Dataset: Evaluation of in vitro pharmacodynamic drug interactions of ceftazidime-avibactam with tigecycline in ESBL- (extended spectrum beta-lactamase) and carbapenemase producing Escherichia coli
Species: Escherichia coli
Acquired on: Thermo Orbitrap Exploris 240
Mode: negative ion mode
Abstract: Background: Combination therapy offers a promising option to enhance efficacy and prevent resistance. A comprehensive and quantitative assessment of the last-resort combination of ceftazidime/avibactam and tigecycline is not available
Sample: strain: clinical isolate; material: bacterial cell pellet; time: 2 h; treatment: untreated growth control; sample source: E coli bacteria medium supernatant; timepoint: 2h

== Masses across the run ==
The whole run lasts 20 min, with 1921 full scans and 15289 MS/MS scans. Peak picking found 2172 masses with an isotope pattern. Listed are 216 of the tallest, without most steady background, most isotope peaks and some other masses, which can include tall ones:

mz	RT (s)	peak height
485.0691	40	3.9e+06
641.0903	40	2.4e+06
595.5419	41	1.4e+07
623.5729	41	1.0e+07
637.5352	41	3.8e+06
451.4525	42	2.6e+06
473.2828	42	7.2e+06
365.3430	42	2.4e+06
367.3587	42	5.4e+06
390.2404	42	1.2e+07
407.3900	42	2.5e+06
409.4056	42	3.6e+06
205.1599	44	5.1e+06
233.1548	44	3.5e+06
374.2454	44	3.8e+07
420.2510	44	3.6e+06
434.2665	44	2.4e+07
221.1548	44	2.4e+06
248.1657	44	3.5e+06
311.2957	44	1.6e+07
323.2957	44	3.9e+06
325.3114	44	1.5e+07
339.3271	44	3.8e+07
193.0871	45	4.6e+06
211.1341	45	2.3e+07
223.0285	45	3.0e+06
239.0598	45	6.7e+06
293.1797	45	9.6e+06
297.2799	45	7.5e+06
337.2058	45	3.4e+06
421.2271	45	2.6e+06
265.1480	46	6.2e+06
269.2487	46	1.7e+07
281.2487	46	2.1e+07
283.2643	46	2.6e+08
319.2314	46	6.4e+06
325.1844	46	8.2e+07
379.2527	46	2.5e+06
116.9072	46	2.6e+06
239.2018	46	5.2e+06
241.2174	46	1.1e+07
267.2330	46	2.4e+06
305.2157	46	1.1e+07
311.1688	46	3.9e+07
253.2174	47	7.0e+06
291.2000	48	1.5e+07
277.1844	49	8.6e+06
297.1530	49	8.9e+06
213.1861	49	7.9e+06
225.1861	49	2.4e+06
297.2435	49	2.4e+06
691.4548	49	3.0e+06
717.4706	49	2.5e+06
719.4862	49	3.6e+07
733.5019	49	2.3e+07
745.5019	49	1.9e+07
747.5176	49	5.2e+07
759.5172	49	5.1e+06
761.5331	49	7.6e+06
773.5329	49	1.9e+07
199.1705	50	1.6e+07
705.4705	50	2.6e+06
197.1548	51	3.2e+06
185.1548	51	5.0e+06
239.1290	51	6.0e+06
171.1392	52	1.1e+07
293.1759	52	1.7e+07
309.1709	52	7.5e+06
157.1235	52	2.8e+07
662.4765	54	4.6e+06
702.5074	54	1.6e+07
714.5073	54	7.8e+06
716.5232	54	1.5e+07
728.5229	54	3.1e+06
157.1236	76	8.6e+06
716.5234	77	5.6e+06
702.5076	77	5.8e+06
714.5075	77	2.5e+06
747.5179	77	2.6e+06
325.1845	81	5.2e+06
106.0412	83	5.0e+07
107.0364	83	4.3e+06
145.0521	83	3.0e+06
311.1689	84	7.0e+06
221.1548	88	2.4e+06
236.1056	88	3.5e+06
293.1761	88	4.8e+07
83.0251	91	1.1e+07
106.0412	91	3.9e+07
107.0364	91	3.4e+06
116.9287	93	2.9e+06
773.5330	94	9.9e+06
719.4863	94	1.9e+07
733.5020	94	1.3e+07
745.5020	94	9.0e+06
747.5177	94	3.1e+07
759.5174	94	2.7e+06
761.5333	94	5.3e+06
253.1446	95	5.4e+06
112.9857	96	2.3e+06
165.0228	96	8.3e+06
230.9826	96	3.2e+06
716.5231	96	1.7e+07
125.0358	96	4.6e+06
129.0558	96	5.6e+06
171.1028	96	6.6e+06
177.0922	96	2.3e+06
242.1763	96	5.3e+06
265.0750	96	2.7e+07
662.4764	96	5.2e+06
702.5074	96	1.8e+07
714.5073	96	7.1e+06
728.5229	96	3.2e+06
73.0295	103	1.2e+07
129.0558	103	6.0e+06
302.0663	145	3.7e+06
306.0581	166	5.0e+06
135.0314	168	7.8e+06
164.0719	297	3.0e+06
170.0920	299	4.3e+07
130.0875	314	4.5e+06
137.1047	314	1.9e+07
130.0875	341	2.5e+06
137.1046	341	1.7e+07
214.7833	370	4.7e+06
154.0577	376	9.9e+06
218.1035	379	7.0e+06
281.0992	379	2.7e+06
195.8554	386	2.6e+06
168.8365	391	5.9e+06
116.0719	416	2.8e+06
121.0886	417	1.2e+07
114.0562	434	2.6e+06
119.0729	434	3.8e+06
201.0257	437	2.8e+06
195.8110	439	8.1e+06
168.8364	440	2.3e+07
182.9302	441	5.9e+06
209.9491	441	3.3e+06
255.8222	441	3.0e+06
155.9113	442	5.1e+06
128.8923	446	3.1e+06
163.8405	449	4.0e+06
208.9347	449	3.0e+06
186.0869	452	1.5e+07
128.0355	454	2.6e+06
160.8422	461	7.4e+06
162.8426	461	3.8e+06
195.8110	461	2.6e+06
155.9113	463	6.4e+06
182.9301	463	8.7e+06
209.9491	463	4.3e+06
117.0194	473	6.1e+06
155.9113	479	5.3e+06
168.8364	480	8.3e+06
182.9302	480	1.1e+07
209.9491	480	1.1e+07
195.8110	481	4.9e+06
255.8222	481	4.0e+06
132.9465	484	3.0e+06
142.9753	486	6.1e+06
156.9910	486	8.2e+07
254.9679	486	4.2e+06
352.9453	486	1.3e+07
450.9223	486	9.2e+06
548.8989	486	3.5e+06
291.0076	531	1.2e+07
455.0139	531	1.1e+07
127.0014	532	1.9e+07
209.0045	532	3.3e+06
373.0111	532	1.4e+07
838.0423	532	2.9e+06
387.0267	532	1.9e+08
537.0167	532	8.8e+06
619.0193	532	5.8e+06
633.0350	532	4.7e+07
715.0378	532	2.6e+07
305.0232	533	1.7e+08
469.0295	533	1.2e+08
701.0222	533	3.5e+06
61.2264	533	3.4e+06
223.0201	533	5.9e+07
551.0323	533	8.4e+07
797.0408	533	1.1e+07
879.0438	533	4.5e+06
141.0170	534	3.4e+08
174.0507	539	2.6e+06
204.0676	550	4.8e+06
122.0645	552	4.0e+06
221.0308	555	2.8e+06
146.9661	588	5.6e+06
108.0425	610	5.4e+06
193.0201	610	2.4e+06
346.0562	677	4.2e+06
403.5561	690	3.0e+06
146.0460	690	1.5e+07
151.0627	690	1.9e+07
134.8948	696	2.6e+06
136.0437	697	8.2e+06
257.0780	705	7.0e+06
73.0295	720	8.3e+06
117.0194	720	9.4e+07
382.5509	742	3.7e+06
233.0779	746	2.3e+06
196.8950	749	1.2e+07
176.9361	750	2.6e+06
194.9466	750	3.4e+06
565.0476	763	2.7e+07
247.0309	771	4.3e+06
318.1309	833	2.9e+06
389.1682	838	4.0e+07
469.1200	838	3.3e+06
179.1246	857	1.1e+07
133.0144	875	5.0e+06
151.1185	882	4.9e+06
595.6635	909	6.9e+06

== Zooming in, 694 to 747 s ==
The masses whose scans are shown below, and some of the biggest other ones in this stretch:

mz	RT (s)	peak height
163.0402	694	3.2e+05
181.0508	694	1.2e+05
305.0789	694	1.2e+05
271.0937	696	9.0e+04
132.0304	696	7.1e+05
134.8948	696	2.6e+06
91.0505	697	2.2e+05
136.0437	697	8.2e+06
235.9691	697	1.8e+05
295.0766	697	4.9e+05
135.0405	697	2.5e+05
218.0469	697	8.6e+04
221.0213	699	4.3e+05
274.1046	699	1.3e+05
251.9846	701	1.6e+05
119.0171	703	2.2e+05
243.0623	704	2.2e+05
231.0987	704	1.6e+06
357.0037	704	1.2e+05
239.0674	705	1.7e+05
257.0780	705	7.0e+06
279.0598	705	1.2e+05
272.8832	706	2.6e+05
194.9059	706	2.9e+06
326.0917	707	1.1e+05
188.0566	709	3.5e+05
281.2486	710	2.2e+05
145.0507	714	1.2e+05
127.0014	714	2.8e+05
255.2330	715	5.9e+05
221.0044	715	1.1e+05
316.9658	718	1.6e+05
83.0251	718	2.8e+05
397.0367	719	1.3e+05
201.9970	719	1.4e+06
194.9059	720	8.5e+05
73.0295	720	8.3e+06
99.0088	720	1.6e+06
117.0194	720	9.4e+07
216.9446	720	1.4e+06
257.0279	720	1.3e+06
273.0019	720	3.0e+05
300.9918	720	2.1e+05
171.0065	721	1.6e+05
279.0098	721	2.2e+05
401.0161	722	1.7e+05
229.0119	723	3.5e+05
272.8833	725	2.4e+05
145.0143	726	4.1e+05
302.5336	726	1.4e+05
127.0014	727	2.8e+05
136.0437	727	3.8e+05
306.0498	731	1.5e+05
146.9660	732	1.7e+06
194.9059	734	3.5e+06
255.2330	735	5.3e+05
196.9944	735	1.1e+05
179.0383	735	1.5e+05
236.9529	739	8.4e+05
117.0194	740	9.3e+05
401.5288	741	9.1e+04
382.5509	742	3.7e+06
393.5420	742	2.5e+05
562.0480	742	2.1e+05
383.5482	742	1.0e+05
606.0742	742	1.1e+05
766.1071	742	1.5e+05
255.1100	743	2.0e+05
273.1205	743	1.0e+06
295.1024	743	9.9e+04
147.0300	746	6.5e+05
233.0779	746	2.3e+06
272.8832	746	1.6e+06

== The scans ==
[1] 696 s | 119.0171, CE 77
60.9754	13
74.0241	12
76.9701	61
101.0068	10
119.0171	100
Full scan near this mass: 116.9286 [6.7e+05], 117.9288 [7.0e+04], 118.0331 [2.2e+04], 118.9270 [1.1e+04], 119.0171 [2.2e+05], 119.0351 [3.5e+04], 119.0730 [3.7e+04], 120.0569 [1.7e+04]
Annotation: Tentative composition C4H7O2S-.
Assigned peaks: 60.9754: CHOS- (loss of C3H6O) | 76.9701: CHO2S- (loss of C3H6) | 101.0068: C4H5OS- (loss of H2O) | 119.0171: C4H7O2S- (precursor)

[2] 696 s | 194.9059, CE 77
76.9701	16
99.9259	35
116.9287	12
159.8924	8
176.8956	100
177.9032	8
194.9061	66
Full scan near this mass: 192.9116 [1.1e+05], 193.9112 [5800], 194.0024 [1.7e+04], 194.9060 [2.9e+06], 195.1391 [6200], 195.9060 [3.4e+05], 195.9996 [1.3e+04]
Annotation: Likely inorganic or metal-containing ion.

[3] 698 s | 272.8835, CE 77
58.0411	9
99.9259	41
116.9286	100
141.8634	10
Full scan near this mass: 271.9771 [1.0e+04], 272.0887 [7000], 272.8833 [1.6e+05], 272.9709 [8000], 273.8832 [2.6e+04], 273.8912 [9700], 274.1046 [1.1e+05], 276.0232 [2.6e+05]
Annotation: Likely inorganic or metal-containing ion.

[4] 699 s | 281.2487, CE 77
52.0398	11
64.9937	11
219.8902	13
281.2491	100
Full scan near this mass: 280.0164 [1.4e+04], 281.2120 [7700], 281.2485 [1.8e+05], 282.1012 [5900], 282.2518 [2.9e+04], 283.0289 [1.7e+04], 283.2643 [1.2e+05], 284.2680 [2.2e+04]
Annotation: The ion is C18H33O2-.

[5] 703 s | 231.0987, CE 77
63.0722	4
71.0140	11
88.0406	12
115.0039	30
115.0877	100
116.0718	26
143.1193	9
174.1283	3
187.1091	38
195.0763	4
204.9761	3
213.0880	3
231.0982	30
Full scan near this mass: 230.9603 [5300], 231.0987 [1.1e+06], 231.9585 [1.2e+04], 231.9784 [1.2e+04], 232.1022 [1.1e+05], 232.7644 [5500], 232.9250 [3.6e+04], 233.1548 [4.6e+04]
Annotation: The ion is C9H15N2O5-.
Assigned peaks: 71.0140: C3H3O2- | 88.0406: C3H6NO2- | 115.0039: C4H3O4- | 115.0877: C5H11N2O- | 116.0718: C5H10NO2- | 143.1193: C7H15N2O- (loss of C2O4) | 187.1091: C8H15N2O3- (loss of CO2) | 231.0982: C9H15N2O5- (precursor)

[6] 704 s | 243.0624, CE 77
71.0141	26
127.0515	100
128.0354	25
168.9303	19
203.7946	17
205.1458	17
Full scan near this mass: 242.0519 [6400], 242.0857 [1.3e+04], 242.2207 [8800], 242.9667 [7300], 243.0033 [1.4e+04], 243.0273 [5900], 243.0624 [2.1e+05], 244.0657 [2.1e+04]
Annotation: The ion is C9H11N2O6-.
Assigned peaks: 71.0141: C3H3O2- | 127.0515: C5H7N2O2- | 128.0354: C5H6NO3-
Possible structures for C9H12N2O6 [M-H]- (probability): PyroGlu-Asp, O=C(O)CC(NC(=O)C1CCC(=O)N1)C(=O)O, p=38% | CC1NC(=O)COC(=O)COC(=O)CNC1=O (in silico), p=3% | other, p=59%

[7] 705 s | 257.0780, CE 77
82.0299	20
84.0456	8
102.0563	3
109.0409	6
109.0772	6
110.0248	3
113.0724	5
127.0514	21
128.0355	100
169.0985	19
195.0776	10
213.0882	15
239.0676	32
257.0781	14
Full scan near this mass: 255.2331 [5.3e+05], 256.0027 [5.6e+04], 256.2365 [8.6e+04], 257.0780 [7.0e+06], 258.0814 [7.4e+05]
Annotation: Comes out with scan 6, and the two masses fit one molecule, C8H10N2O4, as [M+HCOO]- there and [M+CH3COO]- here. That would make the ion C10H13N2O6-.
Assigned peaks: 82.0299: C4H4NO- | 84.0456: C4H6NO- | 109.0409: C5H5N2O- | 109.0772: C6H9N2- | 113.0724: C5H9N2O- | 127.0514: C5H7N2O2- | 128.0355: C5H6NO3- | 169.0985: C8H13N2O2- (loss of C2O4) | 195.0776: C9H11N2O3- (loss of CH2O3) | 213.0882: C9H13N2O4- (loss of CO2) | 239.0676: C10H11N2O5- (loss of H2O) | 257.0781: C10H13N2O6- (precursor)

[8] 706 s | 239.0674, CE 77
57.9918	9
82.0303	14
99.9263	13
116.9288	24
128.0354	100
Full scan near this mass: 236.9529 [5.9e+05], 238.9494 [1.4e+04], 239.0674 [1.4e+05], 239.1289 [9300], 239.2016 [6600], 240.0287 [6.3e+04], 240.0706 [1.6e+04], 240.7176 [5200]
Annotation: The ion is C10H11N2O5-.
Assigned peaks: 82.0303: C4H4NO- | 128.0354: C5H6NO3-

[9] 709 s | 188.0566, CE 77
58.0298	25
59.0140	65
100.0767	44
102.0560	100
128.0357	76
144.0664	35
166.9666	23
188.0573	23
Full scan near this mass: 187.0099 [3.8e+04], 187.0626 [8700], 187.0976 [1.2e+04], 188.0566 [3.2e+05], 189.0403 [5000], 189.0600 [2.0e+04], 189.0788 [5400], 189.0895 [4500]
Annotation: N-acetyl-dl-glutamic acid, C7H11NO5, [M-H]-, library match (level 2). SMILES CC(=O)NC(CCC(=O)O)C(=O)O A positional isomer or stereoisomer could give the same spectrum.
Assigned peaks: 58.0298: C2H4NO- | 59.0140: C2H3O2- acetate or sugar cross-ring ion | 100.0767: C5H10NO- (loss of C2O4) | 102.0560: C4H8NO2- (loss of C3H2O3) | 128.0357: C5H6NO3- from *CC(NC(C)=O)C(=O)O | 144.0664: C6H10NO3- (loss of CO2) | 188.0573: C7H10NO5- (precursor)

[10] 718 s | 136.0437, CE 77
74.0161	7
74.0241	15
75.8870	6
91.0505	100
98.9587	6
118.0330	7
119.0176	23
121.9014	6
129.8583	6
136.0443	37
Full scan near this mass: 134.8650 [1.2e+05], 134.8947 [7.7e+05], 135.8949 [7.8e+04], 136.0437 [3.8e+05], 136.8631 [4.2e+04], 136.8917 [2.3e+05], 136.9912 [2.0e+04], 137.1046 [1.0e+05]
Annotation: Tentative composition C4H10NO2S-.

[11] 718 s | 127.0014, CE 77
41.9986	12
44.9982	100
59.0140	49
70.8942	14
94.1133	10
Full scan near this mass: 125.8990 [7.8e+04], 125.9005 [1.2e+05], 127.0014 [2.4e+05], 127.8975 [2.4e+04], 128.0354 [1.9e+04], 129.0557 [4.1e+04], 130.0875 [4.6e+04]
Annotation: Reads as salt cluster ion (C3H4O4Na-).

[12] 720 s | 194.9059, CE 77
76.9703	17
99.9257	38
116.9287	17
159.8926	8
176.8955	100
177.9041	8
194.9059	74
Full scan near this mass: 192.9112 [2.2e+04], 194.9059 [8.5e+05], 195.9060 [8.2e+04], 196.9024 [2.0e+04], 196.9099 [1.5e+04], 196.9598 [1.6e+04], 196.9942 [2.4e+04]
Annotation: Likely inorganic or metal-containing ion.

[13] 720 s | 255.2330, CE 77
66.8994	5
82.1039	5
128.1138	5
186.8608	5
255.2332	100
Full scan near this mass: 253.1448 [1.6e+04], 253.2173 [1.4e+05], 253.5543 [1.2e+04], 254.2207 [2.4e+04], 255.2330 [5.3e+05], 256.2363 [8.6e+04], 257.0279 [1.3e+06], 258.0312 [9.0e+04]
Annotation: The ion is C16H31O2-.

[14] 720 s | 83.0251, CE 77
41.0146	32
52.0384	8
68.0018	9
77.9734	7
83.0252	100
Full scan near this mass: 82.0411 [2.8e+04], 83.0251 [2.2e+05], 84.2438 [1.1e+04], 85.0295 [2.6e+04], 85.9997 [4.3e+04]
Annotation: Likely formula C3H4N2O ([M-H]-, ion C3H3N2O-).
Assigned peaks: 68.0018: C2N2O-• | 83.0252: C3H3N2O- (precursor)
Possible structures for C3H4N2O [M-H]- (probability): 1,3-Dihydroimidazol-2-one, O=c1[nH]cc[nH]1, p=28% | Cyanoacetamide, N#CCC(N)=O, p=5% | other, p=67%

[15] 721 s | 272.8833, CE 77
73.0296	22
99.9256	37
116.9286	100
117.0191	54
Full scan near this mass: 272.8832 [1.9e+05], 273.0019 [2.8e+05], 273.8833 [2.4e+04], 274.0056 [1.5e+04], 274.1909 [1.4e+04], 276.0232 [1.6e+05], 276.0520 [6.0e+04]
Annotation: Likely inorganic or metal-containing ion. The spectrum may be mixed.

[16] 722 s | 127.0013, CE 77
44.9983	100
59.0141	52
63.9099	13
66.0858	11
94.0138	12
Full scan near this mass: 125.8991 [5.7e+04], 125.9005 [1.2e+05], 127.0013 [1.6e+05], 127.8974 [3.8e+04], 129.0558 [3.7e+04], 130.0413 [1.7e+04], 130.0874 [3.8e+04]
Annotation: Reads as salt cluster ion (C3H4O4Na-). A better scan would help confirm this.

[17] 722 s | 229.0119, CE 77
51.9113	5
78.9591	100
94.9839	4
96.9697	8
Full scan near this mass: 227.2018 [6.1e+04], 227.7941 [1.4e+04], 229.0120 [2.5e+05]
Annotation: Likely formula C5H11O8P ([M-H]-, ion C5H10O8P-).
Assigned peaks: 78.9591: O3P- | 96.9697: H2O4P-
Possible structures for C5H11O8P [M-H]- (probability): Ribulose 5-phosphate, O=C(CO)C(O)C(O)COP(=O)(O)O, p=16% | Ribose 5-phosphate, O=P(O)(O)OCC1OC(O)C(O)C1O, p=10% | ribose 1-phosphate, O=P(O)(O)OC1OC(CO)C(O)C1O, p=6% | other, p=68%

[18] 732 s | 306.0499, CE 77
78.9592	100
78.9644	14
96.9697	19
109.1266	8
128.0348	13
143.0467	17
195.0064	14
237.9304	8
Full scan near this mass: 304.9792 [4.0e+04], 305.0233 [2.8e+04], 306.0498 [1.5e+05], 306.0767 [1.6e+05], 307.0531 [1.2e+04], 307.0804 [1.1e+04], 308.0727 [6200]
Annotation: Best structure, with high confidence: 2'-deoxycytidine 5'-monophosphate, Nc1ccn(C2CC(O)C(COP(=O)(O)O)O2)c(=O)n1 (C9H14N3O7P, [M-H]-).
Assigned peaks: 78.9592: O3P- metaphosphate | 96.9697: H2O4P- dihydrogen phosphate | 128.0348: C5H6NO3- | 143.0467: C5H7N2O3- | 195.0064: C5H8O6P- from *C1CC(O)C(COP(=O)(O)O)O1
Possible structures for C9H14N3O7P [M-H]- (probability): 2'-deoxycytidine 5'-monophosphate, Nc1ccn(C2CC(O)C(COP(=O)(O)O)O2)c(=O)n1, p=90% | other, p=10%

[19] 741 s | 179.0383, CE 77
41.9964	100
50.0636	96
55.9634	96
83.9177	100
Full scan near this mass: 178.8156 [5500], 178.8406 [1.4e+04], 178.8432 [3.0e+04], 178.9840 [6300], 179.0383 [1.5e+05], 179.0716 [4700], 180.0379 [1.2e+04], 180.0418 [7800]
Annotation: Likely inorganic or metal-containing ion. A better scan would help confirm this.

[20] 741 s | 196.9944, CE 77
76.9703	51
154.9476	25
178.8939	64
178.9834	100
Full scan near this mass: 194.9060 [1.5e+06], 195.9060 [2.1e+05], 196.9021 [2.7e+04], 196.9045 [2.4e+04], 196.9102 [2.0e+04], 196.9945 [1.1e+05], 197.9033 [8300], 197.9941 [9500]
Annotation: Likely inorganic or metal-containing ion.

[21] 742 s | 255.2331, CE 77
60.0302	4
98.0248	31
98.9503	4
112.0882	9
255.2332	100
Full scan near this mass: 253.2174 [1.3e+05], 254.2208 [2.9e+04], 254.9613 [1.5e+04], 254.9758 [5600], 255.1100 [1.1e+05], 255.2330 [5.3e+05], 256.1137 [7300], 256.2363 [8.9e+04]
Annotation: The ion is C16H31O2-.

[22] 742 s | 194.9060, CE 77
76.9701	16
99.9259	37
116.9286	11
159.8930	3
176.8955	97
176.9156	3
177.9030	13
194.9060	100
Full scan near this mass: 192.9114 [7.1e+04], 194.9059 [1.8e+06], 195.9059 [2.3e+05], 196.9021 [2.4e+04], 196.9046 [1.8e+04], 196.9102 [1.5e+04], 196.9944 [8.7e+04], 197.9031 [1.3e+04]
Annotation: Likely inorganic or metal-containing ion.

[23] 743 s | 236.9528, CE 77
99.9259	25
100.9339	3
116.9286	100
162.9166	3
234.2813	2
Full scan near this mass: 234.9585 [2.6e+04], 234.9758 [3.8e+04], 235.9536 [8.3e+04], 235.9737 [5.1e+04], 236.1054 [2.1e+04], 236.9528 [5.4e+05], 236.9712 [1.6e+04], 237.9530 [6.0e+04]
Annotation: Likely metal adduct ion.

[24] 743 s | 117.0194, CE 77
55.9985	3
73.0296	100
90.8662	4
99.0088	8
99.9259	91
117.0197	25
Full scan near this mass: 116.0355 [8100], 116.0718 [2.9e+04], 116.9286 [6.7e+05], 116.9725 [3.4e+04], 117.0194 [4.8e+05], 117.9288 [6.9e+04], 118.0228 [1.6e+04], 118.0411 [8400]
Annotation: [M-H]- of C4H6O4; best candidate, uncertain: Succinic acid, O=C(O)CCC(=O)O. The spectrum may be mixed.
Assigned peaks: 73.0296: C3H5O2- (loss of CO2) | 99.0088: C4H3O3- (loss of H2O) | 117.0197: C4H5O4- (precursor)
Possible structures for C4H6O4 [M-H]- (probability): Succinic acid, O=C(O)CCC(=O)O, p=60% | other, p=40%

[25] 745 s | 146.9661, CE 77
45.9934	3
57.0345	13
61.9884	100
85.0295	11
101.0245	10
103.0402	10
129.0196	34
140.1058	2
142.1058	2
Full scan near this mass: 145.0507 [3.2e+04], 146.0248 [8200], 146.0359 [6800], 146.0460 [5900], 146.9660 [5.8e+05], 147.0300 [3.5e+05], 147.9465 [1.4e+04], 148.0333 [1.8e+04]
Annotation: No formula scored well. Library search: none.

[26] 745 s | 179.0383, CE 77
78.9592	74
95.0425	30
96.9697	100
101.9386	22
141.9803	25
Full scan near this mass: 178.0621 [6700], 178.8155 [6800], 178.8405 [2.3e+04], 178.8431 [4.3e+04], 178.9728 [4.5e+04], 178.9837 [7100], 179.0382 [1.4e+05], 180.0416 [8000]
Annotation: Likely inorganic or metal-containing ion.

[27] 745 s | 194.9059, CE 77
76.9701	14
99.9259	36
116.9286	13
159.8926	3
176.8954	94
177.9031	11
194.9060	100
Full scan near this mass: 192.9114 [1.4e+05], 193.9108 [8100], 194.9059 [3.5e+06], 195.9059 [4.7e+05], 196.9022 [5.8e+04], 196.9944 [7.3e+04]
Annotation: Likely inorganic or metal-containing ion.

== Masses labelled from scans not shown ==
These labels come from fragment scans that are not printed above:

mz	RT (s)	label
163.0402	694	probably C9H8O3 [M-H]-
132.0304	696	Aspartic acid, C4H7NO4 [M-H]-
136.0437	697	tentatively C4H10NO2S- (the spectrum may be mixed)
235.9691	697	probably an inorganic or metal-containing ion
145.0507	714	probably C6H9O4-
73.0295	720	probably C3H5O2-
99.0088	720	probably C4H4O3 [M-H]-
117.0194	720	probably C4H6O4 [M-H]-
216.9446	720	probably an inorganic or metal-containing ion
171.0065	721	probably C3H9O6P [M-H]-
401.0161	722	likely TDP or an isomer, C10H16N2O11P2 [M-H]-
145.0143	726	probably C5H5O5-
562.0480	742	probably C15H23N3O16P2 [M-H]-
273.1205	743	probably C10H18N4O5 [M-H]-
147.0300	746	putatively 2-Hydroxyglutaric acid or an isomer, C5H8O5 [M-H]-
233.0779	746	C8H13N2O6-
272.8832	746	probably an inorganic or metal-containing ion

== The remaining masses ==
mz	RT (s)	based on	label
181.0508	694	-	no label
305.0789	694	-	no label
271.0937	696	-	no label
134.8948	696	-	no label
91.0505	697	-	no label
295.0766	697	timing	probably [2M+Na-2H]- of the molecule that gives 136.0437 (tentatively C4H11NO2S)
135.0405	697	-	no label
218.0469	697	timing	probably [M-H+CH3COONa]- of the molecule that gives 136.0437 (tentatively C4H11NO2S)
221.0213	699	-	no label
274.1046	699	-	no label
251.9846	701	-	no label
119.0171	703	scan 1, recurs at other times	tentatively C4H7O2S- (perhaps background, or a peak's tail)
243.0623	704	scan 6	C9H11N2O6-, which with 257.0780 and 279.0598 fits [M+HCOO]- of C8H10N2O4
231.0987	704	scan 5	C9H15N2O5-
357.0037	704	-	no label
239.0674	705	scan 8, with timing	C10H11N2O5-, probably an in-source fragment of the molecule that gives 257.0780 (C10H13N2O6-)
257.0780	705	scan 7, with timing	probably [M+CH3COO]- of the molecule that gives 243.0623 (C8H10N2O4)
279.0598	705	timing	probably [M-H+CH3COONa]- of the molecule that gives 243.0623 (C8H10N2O4)
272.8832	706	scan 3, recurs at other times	probably an inorganic or metal-containing ion (perhaps background, or a peak's tail)
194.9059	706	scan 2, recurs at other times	probably an inorganic or metal-containing ion (perhaps background, or a peak's tail)
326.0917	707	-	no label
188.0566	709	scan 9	putatively N-acetyl-dl-glutamic acid, C7H11NO5 [M-H]-
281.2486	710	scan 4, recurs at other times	probably C18H33O2- (perhaps background, or a peak's tail)
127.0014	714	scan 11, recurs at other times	probably a salt cluster ion (perhaps background, or a peak's tail)
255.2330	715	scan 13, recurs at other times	probably C16H31O2- (perhaps background, or a peak's tail)
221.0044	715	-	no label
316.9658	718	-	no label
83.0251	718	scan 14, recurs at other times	probably C3H4N2O [M-H]- (perhaps background, or a peak's tail)
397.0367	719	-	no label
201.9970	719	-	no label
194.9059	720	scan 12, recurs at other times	probably an inorganic or metal-containing ion (perhaps background, or a peak's tail)
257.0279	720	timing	probably [2M+Na-2H]- of the molecule that gives 117.0194 (C4H6O4)
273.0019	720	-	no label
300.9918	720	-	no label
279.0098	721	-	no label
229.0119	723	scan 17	probably C5H11O8P [M-H]-
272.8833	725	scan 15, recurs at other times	probably an inorganic or metal-containing ion (perhaps background, or a peak's tail)
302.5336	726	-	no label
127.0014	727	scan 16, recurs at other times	probably a salt cluster ion (perhaps background, or a peak's tail)
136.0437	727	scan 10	tentatively C4H10NO2S-
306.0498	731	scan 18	2'-deoxycytidine 5'-monophosphate, C9H14N3O7P [M-H]-
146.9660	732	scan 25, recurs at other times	no label (perhaps background, or a peak's tail)
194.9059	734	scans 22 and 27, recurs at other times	probably an inorganic or metal-containing ion (perhaps background, or a peak's tail)
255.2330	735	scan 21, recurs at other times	probably C16H31O2- (perhaps background, or a peak's tail)
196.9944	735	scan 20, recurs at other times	probably an inorganic or metal-containing ion (perhaps background, or a peak's tail)
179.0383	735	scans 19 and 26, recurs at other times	probably an inorganic or metal-containing ion (perhaps background, or a peak's tail)
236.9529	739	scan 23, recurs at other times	probably a metal adduct ion (perhaps background, or a peak's tail)
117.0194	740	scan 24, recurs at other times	tentatively Succinic acid, C4H6O4 [M-H]- (the spectrum may be mixed) (perhaps background, or a peak's tail)
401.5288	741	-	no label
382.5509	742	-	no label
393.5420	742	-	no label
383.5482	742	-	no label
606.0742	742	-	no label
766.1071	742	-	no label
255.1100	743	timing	probably [M-H-H2O]- of the molecule that gives 273.1205 (C10H18N4O5)
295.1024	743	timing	probably [M+Na-2H]- of the molecule that gives 273.1205 (C10H18N4O5)

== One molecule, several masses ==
- At 697 s, 3 masses probably come from one molecule, C4H11NO2S: 136.0437 [M-H]-, 218.0469 [M-H+CH3COONa]- and 295.0766 [2M+Na-2H]-.
- At 704 s, 3 masses probably come from one molecule, C8H10N2O4: 243.0623 [M+HCOO]-, 257.0780 [M+CH3COO]- and 279.0598 [M-H+CH3COONa]-.
- At 720 s, 2 masses probably come from one molecule, C4H6O4: 117.0194 [M-H]- and 257.0279 [2M+Na-2H]-.
- At 743 s, 3 masses probably come from one molecule, C10H18N4O5: 273.1205 [M-H]-, 295.1024 [M+Na-2H]- and 255.1100 [M-H-H2O]-.